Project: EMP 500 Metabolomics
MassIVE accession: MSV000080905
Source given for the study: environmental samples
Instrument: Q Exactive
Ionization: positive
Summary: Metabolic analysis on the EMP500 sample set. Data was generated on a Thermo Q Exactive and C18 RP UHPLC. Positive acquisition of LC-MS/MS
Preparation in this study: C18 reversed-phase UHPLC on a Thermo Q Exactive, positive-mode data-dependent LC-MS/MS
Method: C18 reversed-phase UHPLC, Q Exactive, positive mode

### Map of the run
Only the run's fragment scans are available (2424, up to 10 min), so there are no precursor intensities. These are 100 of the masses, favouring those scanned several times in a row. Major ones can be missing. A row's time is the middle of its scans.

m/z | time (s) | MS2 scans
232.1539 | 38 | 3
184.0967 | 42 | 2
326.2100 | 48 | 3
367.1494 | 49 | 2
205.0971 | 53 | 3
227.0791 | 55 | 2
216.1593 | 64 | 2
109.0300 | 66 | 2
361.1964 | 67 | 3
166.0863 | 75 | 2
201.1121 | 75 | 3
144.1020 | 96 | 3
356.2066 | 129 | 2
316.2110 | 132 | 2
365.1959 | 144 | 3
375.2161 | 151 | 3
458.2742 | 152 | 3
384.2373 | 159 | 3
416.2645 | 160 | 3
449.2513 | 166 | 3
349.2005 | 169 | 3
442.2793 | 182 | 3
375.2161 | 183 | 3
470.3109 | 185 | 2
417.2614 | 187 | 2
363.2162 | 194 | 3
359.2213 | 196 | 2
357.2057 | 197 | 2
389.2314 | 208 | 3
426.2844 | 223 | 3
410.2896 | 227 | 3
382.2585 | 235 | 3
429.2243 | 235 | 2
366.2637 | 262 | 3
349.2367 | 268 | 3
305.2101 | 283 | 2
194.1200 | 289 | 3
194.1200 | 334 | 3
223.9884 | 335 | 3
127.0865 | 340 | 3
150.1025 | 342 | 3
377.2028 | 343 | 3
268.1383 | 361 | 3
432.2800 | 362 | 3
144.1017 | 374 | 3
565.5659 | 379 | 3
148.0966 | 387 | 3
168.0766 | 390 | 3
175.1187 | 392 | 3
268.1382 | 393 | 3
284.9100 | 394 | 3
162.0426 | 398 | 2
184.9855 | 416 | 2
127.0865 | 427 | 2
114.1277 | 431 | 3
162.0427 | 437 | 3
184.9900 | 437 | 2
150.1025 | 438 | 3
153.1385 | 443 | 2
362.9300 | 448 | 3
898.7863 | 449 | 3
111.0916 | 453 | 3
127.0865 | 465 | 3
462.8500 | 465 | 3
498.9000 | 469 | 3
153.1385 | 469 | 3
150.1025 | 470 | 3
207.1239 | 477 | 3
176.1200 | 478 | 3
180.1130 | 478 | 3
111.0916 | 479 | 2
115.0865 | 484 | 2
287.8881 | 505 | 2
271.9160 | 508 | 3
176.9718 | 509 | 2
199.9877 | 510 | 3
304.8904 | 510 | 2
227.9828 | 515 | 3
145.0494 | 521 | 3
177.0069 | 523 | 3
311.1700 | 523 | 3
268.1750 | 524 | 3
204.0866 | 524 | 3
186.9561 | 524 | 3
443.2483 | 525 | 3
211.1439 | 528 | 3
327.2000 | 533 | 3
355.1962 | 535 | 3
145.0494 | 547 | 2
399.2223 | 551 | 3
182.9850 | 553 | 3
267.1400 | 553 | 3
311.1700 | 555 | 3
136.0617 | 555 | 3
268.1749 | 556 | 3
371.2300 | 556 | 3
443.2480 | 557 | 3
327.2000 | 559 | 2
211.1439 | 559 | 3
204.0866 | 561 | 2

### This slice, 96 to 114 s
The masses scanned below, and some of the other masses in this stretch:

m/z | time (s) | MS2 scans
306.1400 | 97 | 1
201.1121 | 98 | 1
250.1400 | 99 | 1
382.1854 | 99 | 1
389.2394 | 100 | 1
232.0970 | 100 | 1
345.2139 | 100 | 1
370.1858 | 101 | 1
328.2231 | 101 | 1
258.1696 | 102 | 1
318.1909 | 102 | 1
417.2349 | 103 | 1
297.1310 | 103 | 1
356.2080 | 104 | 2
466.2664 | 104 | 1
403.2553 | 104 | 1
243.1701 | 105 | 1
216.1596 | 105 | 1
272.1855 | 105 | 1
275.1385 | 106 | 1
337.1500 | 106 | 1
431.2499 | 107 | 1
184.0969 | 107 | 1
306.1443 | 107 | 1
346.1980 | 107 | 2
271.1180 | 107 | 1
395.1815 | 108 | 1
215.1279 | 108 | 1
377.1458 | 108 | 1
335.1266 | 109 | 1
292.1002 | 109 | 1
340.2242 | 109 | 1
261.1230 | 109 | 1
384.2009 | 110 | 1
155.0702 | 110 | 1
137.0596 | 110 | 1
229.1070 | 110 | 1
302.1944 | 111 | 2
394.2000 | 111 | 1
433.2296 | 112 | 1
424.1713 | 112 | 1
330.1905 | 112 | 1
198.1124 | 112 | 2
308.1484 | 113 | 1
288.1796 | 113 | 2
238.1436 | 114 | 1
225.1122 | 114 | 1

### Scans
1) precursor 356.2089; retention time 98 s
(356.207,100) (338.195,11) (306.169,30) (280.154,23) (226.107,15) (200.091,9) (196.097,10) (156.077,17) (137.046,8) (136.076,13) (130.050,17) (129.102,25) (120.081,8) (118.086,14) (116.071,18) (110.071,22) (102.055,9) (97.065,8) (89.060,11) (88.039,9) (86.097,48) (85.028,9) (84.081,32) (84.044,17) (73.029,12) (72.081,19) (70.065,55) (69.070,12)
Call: Small ions: 136.076 C8H10NO+, 130.050 C5H8NO3+, 129.102 C6H13N2O+, 120.081 C8H10N+, 118.086 C5H12NO2+, 116.071 C5H10NO2+, 102.055 C4H8NO2+, 97.065 C6H9O+, 89.060 C4H9O2+, 88.039 C3H6NO2+, 86.097 C5H12N+, 85.028 C4H5O2+, 84.081 C5H10N+, 84.044 C4H6NO+, 73.029 C3H5O2+, 72.081 C4H10N+, 70.065 C4H8N+, 69.070 C5H9+.

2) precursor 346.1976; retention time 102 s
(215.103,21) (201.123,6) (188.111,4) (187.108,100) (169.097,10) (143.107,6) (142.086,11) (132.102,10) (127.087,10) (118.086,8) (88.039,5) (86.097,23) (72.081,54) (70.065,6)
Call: Ion C15H28N3O6+, likely [M+H]+ of C15H27N3O6; structure open. Class: Polypeptides.
Ranked candidates for C15H27N3O6 [M+H]+: Val-Asp-Ile, CCC(C)C(NC(=O)C(CC(=O)O)NC(=O)C(N)C(C)C)C(=O)O (9%); Val-Asp-Leu, CC(C)CC(NC(=O)C(CC(=O)O)NC(=O)C(N)C(C)C)C(=O)O (7%); not listed (84%)
Peak formulas, by exact mass: 70.065: C4H8N+; 72.081: C4H10N+; 86.097: C5H12N+; 88.039: C3H6NO2+; 118.086: C5H12NO2+; 127.087: C6H11N2O+; 132.102: C6H14NO2+; 142.086: C7H12NO2+; 143.107: C8H15O2+; 169.097: C8H13N2O2+; 187.108: C8H15N2O3+; 201.123: C9H17N2O3+; 215.103: C9H15N2O4+

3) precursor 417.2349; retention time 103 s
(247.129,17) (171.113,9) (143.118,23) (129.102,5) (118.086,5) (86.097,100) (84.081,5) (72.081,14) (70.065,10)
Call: Ion C18H33N4O7+, likely [M+H]+ of C18H32N4O7; structure open. Class: Polypeptides.
Peak formulas, by exact mass: 70.065: C4H8N+; 72.081: C4H10N+; 84.081: C5H10N+; 86.097: C5H12N+; 118.086: C5H12NO2+; 129.102: C6H13N2O+; 143.118: C7H15N2O+; 171.113: C8H15N2O2+; 247.129: C10H19N2O5+

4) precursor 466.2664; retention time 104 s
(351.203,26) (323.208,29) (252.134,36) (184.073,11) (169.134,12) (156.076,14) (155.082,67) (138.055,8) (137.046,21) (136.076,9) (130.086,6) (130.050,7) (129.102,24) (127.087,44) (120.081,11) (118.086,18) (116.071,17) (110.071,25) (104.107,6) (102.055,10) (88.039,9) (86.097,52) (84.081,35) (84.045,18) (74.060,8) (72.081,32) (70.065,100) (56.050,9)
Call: Small ions: 156.076 C6H10N3O2+, 155.082 C7H11N2O2+, 138.055 C7H8NO2+, 137.046 C5H5N4O+, 136.076 C8H10NO+, 130.050 C5H8NO3+, 129.102 C6H13N2O+, 127.087 C6H11N2O+, 120.081 C8H10N+, 118.086 C5H12NO2+, 116.071 C5H10NO2+, 104.107 C5H14NO+, 102.055 C4H8NO2+, 88.039 C3H6NO2+, 86.097 C5H12N+, 84.081 C5H10N+, 84.045 C4H6NO+, 74.060 C3H8NO+, 72.081 C4H10N+, 70.065 C4H8N+, 56.050 C3H6N+.

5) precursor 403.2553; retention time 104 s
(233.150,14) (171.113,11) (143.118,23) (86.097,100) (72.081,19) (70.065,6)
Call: Ion C18H35N4O6+, likely [M+H]+ of C18H34N4O6; structure open. Class: Polypeptides.
Peak formulas, by exact mass: 70.065: C4H8N+; 72.081: C4H10N+; 86.097: C5H12N+; 143.118: C7H15N2O+; 171.113: C8H15N2O2+; 233.150: C10H21N2O4+

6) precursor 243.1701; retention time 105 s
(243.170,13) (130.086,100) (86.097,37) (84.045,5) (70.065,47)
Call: Ion C12H23N2O3+, likely [M+H]+ of C12H22N2O3; structure open.
Peak formulas, by exact mass: 70.065: C4H8N+; 84.045: C4H6NO+; 86.097: C5H12N+; 130.086: C6H12NO2+; 243.170: C12H23N2O3+ precursor

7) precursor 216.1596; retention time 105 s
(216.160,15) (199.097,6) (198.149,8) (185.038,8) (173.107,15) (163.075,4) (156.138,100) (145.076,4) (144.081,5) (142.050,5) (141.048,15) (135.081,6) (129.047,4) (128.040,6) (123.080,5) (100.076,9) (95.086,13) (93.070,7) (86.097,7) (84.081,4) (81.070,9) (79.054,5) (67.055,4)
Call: Ion formula C11H22NO3+; adduct and structure open.
Peak formulas, by exact mass: 67.055: C5H7+; 79.054: C6H7+; 81.070: C6H9+; 84.081: C5H10N+; 86.097: C5H12N+; 93.070: C7H9+; 95.086: C7H11+; 100.076: C5H10NO+; 123.080: C8H11O+; 135.081: C9H11O+; 156.138: C9H18NO+ (C2H4O2 lost); 198.149: C11H20NO2+ (H2O lost); 216.160: C11H22NO3+ precursor

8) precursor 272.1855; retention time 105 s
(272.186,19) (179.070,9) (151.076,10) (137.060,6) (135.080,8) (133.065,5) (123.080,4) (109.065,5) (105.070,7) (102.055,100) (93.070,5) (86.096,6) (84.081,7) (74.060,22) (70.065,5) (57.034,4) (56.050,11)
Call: Ion formula C14H26NO4+; adduct and structure open. Class: Carboxylic acids and derivatives.
Peak formulas, by exact mass: 56.050: C3H6N+; 57.034: C3H5O+; 70.065: C4H8N+; 74.060: C3H8NO+; 84.081: C5H10N+; 86.096: C5H12N+; 93.070: C7H9+; 102.055: C4H8NO2+; 105.070: C8H9+; 109.065: C7H9O+; 123.080: C8H11O+; 133.065: C9H9O+; 135.080: C9H11O+; 137.060: C8H9O2+; 272.186: C14H26NO4+ precursor

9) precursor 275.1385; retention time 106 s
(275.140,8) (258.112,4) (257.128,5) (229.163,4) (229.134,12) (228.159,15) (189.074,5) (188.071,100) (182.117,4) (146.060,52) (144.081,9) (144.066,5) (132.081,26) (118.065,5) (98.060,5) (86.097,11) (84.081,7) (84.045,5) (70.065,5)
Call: Tentatively 3-(1H-indol-3-yl)-2-(2-methylpropanamido)propanoic acid, CC(C)C(=O)NC(Cc1c[nH]c2ccccc12)C(=O)O or a related isomer (C15H18N2O3, [M+H]+).
Peak formulas, by exact mass: 70.065: C4H8N+; 84.045: C4H6NO+; 84.081: C5H10N+; 86.097: C5H12N+; 98.060: C5H8NO+; 118.065: C8H8N+; 132.081: C9H10N+; 144.066: C6H10NO3+; 144.081: C10H10N+; 146.060: C9H8NO+; 182.117: C10H16NO2+ (C5H3NO lost); 188.071: C11H10NO2+ (C4H9NO lost); 229.134: C14H17N2O+ (CH2O2 lost); 257.128: C15H17N2O2+ (H2O lost); 258.112: C15H16NO3+ (NH3 lost); 275.140: C15H19N2O3+ precursor

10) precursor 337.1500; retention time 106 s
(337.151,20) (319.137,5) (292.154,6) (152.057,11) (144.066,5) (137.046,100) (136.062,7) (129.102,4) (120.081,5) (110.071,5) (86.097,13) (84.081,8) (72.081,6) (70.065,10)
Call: Ion C15H21N4O5+, likely [M+H]+ of C15H20N4O5; structure open.
Peak formulas, by exact mass: 70.065: C4H8N+; 72.081: C4H10N+; 84.081: C5H10N+; 86.097: C5H12N+; 110.071: C5H8N3+; 120.081: C8H10N+; 129.102: C6H13N2O+; 137.046: C5H5N4O+; 144.066: C6H10NO3+; 337.151: C15H21N4O5+ precursor

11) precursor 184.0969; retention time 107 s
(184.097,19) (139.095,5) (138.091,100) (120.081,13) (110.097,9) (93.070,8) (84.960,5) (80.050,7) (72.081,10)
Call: Ion C9H14NO3+, likely [M+H]+ of C9H13NO3; structure open.
Peak formulas, by exact mass: 72.081: C4H10N+; 80.050: C5H6N+; 93.070: C7H9+ (C2H5NO3 lost); 110.097: C7H12N+ (C2H2O3 lost); 120.081: C8H10N+ (CH2O2 + H2O lost); 138.091: C8H12NO+ (CH2O2 lost); 184.097: C9H14NO3+ precursor

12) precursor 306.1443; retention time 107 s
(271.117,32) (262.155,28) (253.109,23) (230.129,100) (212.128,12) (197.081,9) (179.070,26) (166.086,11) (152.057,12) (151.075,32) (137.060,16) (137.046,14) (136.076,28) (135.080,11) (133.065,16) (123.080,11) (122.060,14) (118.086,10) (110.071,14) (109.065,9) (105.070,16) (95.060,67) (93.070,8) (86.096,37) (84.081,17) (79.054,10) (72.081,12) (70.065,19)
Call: Ion formula probably C15H20N3O4+.
Peak formulas, by exact mass: 70.065: C4H8N+; 72.081: C4H10N+; 79.054: C6H7+; 84.081: C5H10N+; 86.096: C5H12N+; 93.070: C7H9+; 95.060: C5H7N2+; 105.070: C8H9+; 109.065: C7H9O+; 110.071: C5H8N3+; 118.086: C5H12NO2+; 122.060: C7H8NO+; 123.080: C8H11O+; 133.065: C9H9O+; 135.080: C9H11O+; 136.076: C8H10NO+; 137.060: C8H9O2+; 151.075: C9H11O2+; 166.086: C9H12NO2+; 179.070: C10H11O3+; 197.081: C10H13O4+; 212.128: C11H18NO3+ (C4H2N2O lost); 230.129: C13H16N3O+ (C2H4O3 lost); 262.155: C14H20N3O2+ (CO2 lost)

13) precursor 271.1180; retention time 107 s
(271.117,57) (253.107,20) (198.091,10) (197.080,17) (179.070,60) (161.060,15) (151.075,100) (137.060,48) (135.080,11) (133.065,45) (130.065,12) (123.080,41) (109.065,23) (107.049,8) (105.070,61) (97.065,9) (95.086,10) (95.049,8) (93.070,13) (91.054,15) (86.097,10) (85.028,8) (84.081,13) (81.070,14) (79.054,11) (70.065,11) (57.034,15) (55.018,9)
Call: Precursor loses H2O to 253.107, C6H10O5 to 109.065, C6H8O6 to 95.086, C6H12O6 to 91.054. Small ions: 135.080 C9H11O+, 130.065 C9H8N+, 109.065 C7H9O+, 107.049 C7H7O+, 105.070 C8H9+, 97.065 C6H9O+, 95.086 C7H11+, 95.049 C6H7O+, 93.070 C7H9+, 91.054 C7H7+, 86.097 C5H12N+, 85.028 C4H5O2+, 84.081 C5H10N+, 81.070 C6H9+, 79.054 C6H7+, 70.065 C4H8N+, 57.034 C3H5O+, 55.018 C3H3O+.

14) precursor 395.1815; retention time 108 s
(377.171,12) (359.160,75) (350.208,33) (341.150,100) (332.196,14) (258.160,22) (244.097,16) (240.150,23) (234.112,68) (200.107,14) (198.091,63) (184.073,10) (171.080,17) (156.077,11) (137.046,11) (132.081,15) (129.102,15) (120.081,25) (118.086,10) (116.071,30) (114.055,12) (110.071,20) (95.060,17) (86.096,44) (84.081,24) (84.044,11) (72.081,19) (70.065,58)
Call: Ion formula C19H27N2O7+; adduct and structure open. Class: Carboxylic acids and derivatives.
Peak formulas, by exact mass: 70.065: C4H8N+; 72.081: C4H10N+; 84.044: C4H6NO+; 84.081: C5H10N+; 86.096: C5H12N+; 95.060: C5H7N2+; 114.055: C5H8NO2+; 116.071: C5H10NO2+; 118.086: C5H12NO2+; 120.081: C8H10N+; 129.102: C6H13N2O+; 132.081: C9H10N+; 171.080: C12H11O+; 198.091: C13H12NO+; 200.107: C13H14NO+; 234.112: C13H16NO3+; 240.150: C17H20O+•; 244.097: C14H14NO3+; 258.160: C17H22O2+•; 341.150: C19H21N2O4+ (3 H2O lost); 359.160: C19H23N2O5+ (2 H2O lost); 377.171: C19H25N2O6+ (H2O lost)

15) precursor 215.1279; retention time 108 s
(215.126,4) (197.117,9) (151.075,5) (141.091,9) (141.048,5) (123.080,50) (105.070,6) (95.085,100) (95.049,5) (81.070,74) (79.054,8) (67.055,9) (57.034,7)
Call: Ion formula C11H19O4+; adduct and structure open.
Peak formulas, by exact mass: 57.034: C3H5O+; 67.055: C5H7+; 79.054: C6H7+; 81.070: C6H9+; 95.049: C6H7O+; 95.085: C7H11+; 105.070: C8H9+; 123.080: C8H11O+ (C3H8O3 lost); 141.091: C8H13O2+ (C3H6O2 lost); 151.075: C9H11O2+; 197.117: C11H17O3+ (H2O lost); 215.126: C11H19O4+ precursor

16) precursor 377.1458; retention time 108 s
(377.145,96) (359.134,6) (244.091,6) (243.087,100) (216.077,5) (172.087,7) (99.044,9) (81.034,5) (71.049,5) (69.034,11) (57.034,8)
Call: Level 2: Riboflavin | C17H20N4O6 | [M+H]+ | Cc1cc2nc3c(=O)[nH]c(=O)nc-3n(CC(O)C(O)C(O)CO)c2cc1C.
Peak formulas, by exact mass: 57.034: C3H5O+; 69.034: C4H5O+; 71.049: C4H7O+; 81.034: C5H5O+; 99.044: C5H7O2+; 172.087: C10H10N3+; 216.077: C11H10N3O2+; 359.134: C17H19N4O5+ (H2O lost); 377.145: C17H21N4O6+ precursor

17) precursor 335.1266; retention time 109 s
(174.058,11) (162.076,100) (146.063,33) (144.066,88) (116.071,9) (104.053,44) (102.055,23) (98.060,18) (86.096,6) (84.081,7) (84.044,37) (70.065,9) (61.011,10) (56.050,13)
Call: Ion C13H23N2O6S+, likely [M+H]+ of C13H22N2O6S; structure open. Class: Carboxylic acids and derivatives.
Ranked candidates for C13H22N2O6S [M+H]+: COC(=O)C(CCC(=O)O)NC(=O)C(CCSC)NC(C)=O (in silico) (20%); not listed (80%)
Peak formulas, by exact mass: 56.050: C3H6N+; 61.011: C2H5S+; 70.065: C4H8N+; 84.044: C4H6NO+; 84.081: C5H10N+; 86.096: C5H12N+; 98.060: C5H8NO+; 102.055: C4H8NO2+; 104.053: C4H10NS+; 116.071: C5H10NO2+; 144.066: C6H10NO3+; 146.063: C6H12NOS+; 162.076: C6H12NO4+; 174.058: C7H12NO2S+

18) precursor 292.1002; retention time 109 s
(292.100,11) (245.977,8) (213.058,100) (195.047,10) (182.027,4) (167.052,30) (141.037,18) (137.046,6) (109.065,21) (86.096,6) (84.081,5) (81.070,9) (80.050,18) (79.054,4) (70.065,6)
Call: Candidate ion formulas, none certain: C15H18NO3S+, score 0.75. The first would be C15H17NO3S as [M+H]+. Under C15H18NO3S+: assigned ions: 213.058 C10H13O3S+, 195.047 C10H11O2S+, 182.027 C8H8NO2S+, 167.052 C9H11OS+, 141.037 C7H9OS+, 109.065 C7H9O+, 86.096 C5H12N+, 84.081 C5H10N+, 81.070 C6H9+, 80.050 C5H6N+, 79.054 C6H7+, 70.065 C4H8N+.

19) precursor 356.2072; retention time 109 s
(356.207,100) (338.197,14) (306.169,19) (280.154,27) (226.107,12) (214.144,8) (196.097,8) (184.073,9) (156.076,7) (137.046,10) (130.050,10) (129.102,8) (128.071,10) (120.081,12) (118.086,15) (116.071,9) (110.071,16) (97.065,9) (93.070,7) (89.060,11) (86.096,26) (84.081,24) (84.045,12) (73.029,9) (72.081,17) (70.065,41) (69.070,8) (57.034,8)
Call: Precursor loses H2O to 338.197. Candidate ion formulas, none certain: C18H30NO6+, score 0.89. Under C18H30NO6+: assigned ions: 338.197 C18H28NO5+, 306.169 C17H24NO4+, 280.154 C15H22NO4+, 226.107 C11H16NO4+, 214.144 C11H20NO3+, 196.097 C10H14NO3+, 130.050 C5H8NO3+, 128.071 C6H10NO2+, 120.081 C8H10N+, 118.086 C5H12NO2+, 116.071 C5H10NO2+, 97.065 C6H9O+, 93.070 C7H9+, 89.060 C4H9O2+, 86.096 C5H12N+, 84.081 C5H10N+, 84.045 C4H6NO+, 73.029 C3H5O2+, 72.081 C4H10N+, 70.065 C4H8N+, 69.070 C5H9+, 57.034 C3H5O+.

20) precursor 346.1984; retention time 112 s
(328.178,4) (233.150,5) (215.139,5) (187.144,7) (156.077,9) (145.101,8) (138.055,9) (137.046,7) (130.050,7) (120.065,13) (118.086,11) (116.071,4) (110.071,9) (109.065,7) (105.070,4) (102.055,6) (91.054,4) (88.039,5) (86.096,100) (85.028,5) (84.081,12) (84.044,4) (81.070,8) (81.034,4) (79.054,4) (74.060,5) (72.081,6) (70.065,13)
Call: Ion formula probably C15H28N3O6+. This scan alone may not settle the call.
Peak formulas, by exact mass: 70.065: C4H8N+; 72.081: C4H10N+; 74.060: C3H8NO+; 79.054: C6H7+; 81.034: C5H5O+; 81.070: C6H9+; 84.044: C4H6NO+; 84.081: C5H10N+; 85.028: C4H5O2+; 86.096: C5H12N+; 88.039: C3H6NO2+; 91.054: C7H7+; 102.055: C4H8NO2+; 105.070: C8H9+; 109.065: C7H9O+; 110.071: C5H8N3+; 116.071: C5H10NO2+; 118.086: C5H12NO2+; 120.065: C4H10NO3+; 130.050: C5H8NO3+; 138.055: C7H8NO2+; 145.101: C11H13+; 156.077: C6H10N3O2+; 187.144: C9H19N2O2+; 215.139: C10H19N2O3+; 233.150: C10H21N2O4+

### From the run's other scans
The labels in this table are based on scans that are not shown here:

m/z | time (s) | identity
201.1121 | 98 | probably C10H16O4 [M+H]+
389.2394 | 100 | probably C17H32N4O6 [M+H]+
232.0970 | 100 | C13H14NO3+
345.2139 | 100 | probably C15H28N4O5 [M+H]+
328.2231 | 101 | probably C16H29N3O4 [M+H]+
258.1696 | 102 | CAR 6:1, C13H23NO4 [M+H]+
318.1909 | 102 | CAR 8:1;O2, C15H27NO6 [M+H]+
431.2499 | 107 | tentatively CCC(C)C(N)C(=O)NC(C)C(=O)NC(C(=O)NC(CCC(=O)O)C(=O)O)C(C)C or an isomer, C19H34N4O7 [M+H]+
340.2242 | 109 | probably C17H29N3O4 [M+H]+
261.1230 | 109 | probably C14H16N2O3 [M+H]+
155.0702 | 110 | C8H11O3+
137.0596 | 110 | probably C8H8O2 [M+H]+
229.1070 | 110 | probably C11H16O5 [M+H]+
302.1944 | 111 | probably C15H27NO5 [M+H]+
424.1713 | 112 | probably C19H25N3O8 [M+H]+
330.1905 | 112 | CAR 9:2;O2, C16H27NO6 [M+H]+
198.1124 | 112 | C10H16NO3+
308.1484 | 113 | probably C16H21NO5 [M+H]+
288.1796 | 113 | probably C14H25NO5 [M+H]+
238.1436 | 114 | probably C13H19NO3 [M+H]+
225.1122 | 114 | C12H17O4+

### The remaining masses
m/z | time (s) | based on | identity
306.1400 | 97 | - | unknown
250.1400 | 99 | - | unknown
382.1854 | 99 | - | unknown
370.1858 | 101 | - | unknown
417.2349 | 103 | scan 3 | probably C18H32N4O7 [M+H]+
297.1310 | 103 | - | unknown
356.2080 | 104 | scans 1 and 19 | unknown
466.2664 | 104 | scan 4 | unknown
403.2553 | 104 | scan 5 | probably C18H34N4O6 [M+H]+
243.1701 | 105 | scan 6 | probably C12H22N2O3 [M+H]+
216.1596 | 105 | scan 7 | C11H22NO3+
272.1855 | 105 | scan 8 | C14H26NO4+
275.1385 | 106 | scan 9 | tentatively 3-(1H-indol-3-yl)-2-(2-methylpropanamido)propanoic acid or an isomer, C15H18N2O3 [M+H]+
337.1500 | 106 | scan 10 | probably C15H20N4O5 [M+H]+
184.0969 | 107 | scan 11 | probably C9H13NO3 [M+H]+
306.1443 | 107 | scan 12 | tentatively C15H20N3O4+
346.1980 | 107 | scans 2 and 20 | probably C15H27N3O6 [M+H]+
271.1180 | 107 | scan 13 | unknown
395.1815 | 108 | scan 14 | C19H27N2O7+
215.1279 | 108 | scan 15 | C11H19O4+
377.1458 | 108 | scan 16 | putatively Riboflavin, C17H20N4O6 [M+H]+
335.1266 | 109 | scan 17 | probably C13H22N2O6S [M+H]+
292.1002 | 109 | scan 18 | unknown
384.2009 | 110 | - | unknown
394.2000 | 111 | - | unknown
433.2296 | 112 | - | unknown